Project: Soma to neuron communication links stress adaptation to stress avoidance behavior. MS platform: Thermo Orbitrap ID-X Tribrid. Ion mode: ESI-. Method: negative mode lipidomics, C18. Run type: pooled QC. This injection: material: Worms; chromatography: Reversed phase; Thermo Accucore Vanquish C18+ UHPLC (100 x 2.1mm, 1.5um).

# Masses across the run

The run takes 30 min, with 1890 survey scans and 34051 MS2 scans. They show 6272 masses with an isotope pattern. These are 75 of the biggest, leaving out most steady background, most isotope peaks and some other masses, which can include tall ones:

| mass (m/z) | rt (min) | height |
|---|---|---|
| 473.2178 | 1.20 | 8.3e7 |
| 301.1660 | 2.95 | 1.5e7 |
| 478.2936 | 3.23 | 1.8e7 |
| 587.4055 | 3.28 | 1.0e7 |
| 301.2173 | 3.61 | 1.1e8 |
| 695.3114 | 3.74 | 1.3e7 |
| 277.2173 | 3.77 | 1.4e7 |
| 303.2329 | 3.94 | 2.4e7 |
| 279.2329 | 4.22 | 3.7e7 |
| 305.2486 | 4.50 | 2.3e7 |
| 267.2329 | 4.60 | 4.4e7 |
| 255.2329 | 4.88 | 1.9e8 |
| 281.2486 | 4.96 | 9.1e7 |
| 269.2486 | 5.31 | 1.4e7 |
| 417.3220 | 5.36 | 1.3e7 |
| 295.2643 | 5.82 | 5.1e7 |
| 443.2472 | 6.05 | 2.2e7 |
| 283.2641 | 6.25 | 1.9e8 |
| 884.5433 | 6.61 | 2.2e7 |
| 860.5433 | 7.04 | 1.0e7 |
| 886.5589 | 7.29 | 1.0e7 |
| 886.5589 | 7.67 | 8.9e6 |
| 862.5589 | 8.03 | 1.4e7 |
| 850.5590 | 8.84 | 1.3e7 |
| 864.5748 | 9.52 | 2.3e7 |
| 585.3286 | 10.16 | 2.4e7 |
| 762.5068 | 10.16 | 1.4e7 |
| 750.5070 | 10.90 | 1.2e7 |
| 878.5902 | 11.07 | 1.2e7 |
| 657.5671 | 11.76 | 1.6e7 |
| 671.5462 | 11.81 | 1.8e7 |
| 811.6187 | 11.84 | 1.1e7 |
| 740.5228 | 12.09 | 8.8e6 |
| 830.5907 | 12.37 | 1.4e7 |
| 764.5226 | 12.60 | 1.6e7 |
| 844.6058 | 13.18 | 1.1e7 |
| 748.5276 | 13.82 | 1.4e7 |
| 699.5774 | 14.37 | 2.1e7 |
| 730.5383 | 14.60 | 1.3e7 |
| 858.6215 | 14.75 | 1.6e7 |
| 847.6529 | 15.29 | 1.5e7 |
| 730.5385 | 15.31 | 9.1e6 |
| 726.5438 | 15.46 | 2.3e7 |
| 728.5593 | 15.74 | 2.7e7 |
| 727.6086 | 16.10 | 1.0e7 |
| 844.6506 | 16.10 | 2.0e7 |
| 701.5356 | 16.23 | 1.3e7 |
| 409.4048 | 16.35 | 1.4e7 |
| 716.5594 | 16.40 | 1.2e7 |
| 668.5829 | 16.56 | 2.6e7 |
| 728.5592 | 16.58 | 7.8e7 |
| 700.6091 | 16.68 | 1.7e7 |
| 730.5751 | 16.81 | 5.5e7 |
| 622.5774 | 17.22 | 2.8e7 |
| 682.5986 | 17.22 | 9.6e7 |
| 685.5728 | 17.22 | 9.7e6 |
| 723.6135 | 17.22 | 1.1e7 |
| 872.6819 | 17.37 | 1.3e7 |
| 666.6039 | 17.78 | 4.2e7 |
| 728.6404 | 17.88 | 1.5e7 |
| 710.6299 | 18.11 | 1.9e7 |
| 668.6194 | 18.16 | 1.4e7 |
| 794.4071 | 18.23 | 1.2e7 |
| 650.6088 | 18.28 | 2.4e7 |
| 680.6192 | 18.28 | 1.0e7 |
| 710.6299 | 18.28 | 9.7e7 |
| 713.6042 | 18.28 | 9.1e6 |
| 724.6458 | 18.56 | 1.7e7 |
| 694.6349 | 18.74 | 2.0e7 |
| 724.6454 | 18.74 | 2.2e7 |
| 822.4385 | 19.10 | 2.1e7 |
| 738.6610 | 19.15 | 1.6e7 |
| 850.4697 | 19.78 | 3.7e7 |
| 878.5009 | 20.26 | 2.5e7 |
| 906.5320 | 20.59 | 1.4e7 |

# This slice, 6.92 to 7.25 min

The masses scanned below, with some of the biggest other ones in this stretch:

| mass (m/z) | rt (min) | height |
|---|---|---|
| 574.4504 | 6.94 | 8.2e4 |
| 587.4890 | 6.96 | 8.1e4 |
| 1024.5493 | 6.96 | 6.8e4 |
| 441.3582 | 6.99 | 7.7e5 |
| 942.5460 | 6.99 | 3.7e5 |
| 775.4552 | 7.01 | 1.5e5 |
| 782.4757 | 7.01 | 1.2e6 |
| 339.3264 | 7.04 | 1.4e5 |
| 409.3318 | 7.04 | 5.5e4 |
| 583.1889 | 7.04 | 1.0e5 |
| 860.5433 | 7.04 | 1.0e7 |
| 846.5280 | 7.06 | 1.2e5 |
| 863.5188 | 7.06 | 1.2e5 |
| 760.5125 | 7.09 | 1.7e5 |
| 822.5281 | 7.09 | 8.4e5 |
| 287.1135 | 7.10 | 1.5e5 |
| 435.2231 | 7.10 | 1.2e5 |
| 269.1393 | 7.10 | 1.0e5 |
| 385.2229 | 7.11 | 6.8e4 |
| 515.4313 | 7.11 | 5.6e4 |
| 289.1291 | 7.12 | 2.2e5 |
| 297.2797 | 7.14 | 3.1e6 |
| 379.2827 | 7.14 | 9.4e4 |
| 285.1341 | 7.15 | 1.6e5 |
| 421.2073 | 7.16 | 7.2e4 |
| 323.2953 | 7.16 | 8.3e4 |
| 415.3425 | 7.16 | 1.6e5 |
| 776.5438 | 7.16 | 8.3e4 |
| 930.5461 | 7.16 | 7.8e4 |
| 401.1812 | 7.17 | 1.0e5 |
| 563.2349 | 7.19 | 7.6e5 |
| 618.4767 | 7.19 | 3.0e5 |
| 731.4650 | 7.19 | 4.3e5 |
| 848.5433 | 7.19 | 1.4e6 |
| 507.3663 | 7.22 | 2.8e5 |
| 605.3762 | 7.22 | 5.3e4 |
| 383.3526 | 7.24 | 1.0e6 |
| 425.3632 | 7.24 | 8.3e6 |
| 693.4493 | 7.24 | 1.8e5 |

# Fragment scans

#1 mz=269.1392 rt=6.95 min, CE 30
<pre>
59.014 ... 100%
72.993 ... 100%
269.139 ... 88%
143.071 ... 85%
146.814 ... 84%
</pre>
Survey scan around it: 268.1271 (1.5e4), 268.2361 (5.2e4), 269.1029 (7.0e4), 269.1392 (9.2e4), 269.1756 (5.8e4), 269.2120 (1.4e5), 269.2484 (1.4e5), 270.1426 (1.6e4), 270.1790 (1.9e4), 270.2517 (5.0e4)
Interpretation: The ion is C14H21O5-. Confidence 0.90.
Peak formulas, by exact mass:
- 59.014 C2H3O2-
- 72.993 C2HO3-
- 143.071 C7H11O3-
- 269.139 C14H21O5- (precursor)

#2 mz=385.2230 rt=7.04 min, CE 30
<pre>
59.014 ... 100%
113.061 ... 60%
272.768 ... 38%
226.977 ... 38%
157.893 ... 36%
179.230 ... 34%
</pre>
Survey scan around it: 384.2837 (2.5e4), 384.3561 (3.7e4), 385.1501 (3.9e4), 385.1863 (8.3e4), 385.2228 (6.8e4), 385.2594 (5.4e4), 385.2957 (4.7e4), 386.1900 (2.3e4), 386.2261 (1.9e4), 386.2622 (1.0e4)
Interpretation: Tentative composition C20H33O7-. A better scan would help confirm this. Confidence 0.87. The spectrum may be mixed.
Peak formulas, by exact mass:
- 59.014 C2H3O2-
- 113.061 C6H9O2-

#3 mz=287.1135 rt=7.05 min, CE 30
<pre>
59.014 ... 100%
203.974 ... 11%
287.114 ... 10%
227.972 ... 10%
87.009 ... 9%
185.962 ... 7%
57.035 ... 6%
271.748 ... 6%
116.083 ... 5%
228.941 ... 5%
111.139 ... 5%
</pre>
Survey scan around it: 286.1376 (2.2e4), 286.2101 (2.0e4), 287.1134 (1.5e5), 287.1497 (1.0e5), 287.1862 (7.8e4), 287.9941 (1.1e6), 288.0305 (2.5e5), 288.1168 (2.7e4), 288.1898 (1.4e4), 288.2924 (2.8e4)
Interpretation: Tentative composition C13H19O7-. Confidence 0.56. The spectrum may be mixed.
Peak formulas, by exact mass:
- 57.035 C3H5O-
- 59.014 C2H3O2-
- 87.009 C3H3O3-
- 287.114 C13H19O7- (precursor)

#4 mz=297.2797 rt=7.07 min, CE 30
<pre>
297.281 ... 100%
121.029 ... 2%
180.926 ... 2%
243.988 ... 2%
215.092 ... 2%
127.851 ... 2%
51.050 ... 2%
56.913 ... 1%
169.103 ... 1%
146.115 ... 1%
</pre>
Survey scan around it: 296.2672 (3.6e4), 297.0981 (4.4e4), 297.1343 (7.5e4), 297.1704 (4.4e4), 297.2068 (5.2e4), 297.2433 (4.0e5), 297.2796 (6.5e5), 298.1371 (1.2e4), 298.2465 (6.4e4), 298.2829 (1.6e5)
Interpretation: Tentative composition C19H37O2-.

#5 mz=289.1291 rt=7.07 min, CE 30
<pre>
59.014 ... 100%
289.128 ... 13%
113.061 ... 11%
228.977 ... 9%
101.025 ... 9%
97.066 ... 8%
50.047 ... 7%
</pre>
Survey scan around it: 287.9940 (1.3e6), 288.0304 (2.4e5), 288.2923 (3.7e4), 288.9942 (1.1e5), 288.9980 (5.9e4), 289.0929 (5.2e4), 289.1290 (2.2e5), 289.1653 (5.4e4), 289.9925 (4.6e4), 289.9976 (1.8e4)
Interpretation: Tentative composition C13H21O7-. Confidence 0.80. The spectrum may be mixed.
Peak formulas, by exact mass:
- 59.014 C2H3O2-
- 97.066 C6H9O-
- 101.025 C4H5O3-
- 113.061 C6H9O2-
- 289.128 C13H21O7- (precursor)

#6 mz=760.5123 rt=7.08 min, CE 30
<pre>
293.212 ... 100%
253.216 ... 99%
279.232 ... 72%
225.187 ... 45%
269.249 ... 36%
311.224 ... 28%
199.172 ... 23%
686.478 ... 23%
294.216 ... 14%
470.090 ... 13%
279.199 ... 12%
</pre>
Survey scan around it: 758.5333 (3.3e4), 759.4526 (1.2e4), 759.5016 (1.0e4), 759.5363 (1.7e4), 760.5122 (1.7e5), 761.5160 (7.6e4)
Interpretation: phosphatidylcholine; PC 30:2; C38H72NO8P; [M+CH3COO]-.
Peak formulas, by exact mass:
- 253.216 C16H29O2-
- 269.249 C17H33O2-
- 279.199 C20H25N-•
- 279.232 C18H31O2-
- 293.212 C18H29O3-
- 686.478 C37H69NO8P- loss of C3H6O2

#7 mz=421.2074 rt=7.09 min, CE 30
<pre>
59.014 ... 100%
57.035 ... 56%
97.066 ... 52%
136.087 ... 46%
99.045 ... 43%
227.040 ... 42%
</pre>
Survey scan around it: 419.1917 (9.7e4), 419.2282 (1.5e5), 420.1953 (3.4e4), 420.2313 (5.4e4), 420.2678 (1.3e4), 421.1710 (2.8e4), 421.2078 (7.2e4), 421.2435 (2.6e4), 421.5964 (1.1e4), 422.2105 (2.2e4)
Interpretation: Tentative composition C19H33O10-. Confidence 0.52.
Peak formulas, by exact mass:
- 57.035 C3H5O-
- 59.014 C2H3O2-
- 97.066 C6H9O-
- 99.045 C5H7O2-
- 227.040 C6H11O9-

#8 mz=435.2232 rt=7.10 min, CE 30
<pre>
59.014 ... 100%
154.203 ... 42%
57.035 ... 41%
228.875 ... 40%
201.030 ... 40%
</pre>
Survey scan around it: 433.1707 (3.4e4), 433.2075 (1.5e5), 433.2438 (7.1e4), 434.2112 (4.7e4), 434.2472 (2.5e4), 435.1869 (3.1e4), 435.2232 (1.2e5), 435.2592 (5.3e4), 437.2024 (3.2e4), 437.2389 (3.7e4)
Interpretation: Tentative composition C20H35O10-. A better scan would help confirm this. Confidence 0.84.
Peak formulas, by exact mass:
- 57.035 C3H5O-
- 59.014 C2H3O2-

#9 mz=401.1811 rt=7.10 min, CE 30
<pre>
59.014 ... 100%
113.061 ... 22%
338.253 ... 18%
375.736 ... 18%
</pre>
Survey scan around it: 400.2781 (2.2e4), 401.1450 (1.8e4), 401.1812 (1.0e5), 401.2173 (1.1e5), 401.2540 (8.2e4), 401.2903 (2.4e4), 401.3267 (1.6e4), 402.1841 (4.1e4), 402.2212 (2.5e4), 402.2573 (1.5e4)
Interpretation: Tentative composition C19H29O9-. Confidence 0.90. The spectrum may be mixed.
Peak formulas, by exact mass:
- 59.014 C2H3O2-
- 113.061 C6H9O2-

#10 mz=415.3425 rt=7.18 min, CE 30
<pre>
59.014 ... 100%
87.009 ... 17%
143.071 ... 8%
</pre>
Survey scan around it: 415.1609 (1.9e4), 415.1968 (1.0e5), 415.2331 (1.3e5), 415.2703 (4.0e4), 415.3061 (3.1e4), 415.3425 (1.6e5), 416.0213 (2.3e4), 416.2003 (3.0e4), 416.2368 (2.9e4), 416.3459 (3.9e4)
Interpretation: Tentative composition C24H47O5-. A better scan would help confirm this. Confidence 0.89. The spectrum may be mixed.
Peak formulas, by exact mass:
- 59.014 C2H3O2-
- 87.009 C3H3O3-
- 143.071 C7H11O3-

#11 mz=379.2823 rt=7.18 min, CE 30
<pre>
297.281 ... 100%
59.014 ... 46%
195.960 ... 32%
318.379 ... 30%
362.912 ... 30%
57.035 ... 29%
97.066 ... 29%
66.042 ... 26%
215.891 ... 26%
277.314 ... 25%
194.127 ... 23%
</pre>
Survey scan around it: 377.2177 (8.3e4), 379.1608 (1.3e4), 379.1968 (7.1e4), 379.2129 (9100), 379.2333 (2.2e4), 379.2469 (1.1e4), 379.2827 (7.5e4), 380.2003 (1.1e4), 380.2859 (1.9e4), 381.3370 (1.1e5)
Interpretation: No confident formula. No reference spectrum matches. The spectrum may be mixed.

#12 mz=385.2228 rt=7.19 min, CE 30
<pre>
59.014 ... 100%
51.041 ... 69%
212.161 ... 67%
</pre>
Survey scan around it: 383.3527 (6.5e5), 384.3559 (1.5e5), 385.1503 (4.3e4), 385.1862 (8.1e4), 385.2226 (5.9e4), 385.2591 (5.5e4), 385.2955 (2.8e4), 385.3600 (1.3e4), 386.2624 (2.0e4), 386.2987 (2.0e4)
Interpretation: Tentative composition C20H33O7-. A better scan would help confirm this. The spectrum may be mixed.

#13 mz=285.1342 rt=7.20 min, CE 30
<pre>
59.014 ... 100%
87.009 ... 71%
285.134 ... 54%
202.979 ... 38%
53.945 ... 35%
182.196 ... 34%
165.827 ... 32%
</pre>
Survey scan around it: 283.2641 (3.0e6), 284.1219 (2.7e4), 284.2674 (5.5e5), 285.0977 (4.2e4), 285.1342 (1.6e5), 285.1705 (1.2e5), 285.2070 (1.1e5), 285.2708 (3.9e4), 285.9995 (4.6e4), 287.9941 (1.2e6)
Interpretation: Tentative composition C14H21O6-. A better scan would help confirm this. Confidence 0.88. The spectrum may be mixed.
Peak formulas, by exact mass:
- 59.014 C2H3O2-
- 87.009 C3H3O3-
- 285.134 C14H21O6- (precursor)

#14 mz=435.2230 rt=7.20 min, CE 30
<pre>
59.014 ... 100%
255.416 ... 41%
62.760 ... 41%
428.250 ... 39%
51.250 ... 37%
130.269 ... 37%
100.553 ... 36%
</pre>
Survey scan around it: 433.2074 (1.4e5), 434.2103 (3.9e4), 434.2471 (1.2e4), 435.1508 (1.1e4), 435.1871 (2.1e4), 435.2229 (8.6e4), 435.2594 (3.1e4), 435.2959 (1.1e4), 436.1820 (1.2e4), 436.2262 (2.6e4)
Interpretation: Tentative composition C20H35O10-. A better scan would help confirm this. Some main peaks are unassigned, so the spectrum may be mixed.

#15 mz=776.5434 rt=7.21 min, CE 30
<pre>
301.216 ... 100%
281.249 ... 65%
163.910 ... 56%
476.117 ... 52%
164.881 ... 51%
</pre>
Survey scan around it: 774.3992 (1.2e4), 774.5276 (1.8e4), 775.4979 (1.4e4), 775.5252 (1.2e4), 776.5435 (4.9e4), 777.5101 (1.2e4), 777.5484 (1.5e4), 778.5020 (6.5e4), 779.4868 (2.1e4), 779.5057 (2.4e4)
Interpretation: Probably PC 32:1, C40H78NO8P, as [M+HCOO]-. Confidence 0.72.
Peak formulas, by exact mass:
- 281.249 C18H33O2-
- 301.216 C20H29O2-

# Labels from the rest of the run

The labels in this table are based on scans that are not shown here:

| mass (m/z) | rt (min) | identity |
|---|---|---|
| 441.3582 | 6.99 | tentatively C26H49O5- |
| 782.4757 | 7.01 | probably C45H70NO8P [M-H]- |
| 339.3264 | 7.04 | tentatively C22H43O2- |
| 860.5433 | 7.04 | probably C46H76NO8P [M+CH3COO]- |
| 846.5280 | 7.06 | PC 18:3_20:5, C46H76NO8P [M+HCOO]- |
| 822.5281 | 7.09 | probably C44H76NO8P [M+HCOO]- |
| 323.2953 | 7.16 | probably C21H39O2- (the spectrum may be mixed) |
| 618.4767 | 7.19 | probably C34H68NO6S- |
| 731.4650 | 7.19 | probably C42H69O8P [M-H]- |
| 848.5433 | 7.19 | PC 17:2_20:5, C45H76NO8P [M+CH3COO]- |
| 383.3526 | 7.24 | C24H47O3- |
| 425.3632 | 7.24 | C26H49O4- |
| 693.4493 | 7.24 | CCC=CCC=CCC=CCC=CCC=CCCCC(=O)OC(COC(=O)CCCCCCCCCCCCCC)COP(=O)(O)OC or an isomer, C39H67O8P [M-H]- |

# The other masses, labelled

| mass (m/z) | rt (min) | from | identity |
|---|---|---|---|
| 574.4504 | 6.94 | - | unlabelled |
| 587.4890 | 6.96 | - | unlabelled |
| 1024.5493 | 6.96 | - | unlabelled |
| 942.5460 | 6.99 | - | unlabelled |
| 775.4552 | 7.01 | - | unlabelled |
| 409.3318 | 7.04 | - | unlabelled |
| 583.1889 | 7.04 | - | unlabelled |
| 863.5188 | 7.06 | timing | probably [M+NO3]- of the molecule that gives 846.5280 (PC 18:3_20:5) |
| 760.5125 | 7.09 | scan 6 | PC 30:2, C38H72NO8P [M+CH3COO]- |
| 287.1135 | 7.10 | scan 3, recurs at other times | tentatively C13H19O7- (the spectrum may be mixed) (perhaps background, or a peak's tail) |
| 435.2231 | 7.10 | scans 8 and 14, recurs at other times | tentatively C20H35O10- (perhaps background, or a peak's tail) |
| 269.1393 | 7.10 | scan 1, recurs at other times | C14H21O5- (perhaps background, or a peak's tail) |
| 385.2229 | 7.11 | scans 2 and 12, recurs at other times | tentatively C20H33O7- (the spectrum may be mixed) (perhaps background, or a peak's tail) |
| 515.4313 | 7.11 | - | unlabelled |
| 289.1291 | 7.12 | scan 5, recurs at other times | tentatively C13H21O7- (the spectrum may be mixed) (perhaps background, or a peak's tail) |
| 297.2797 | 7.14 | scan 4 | tentatively C19H37O2- |
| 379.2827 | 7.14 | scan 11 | unlabelled |
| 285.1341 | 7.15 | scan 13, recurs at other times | tentatively C14H21O6- (the spectrum may be mixed) (perhaps background, or a peak's tail) |
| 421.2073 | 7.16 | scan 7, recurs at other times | tentatively C19H33O10- (perhaps background, or a peak's tail) |
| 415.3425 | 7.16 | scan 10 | tentatively C24H47O5- (the spectrum may be mixed) |
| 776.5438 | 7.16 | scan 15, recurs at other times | likely PC 32:1, C40H78NO8P [M+HCOO]- (perhaps background, or a peak's tail) |
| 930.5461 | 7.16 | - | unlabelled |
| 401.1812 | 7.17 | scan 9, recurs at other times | tentatively C19H29O9- (the spectrum may be mixed) (perhaps background, or a peak's tail) |
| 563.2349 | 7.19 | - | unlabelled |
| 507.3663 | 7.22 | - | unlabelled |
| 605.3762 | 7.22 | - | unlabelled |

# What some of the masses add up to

- At 7.06 min, 2 masses probably come from one molecule, PC 18:3_20:5 (C46H76NO8P): 846.5280 [M+HCOO]- and 863.5188 [M+NO3]-.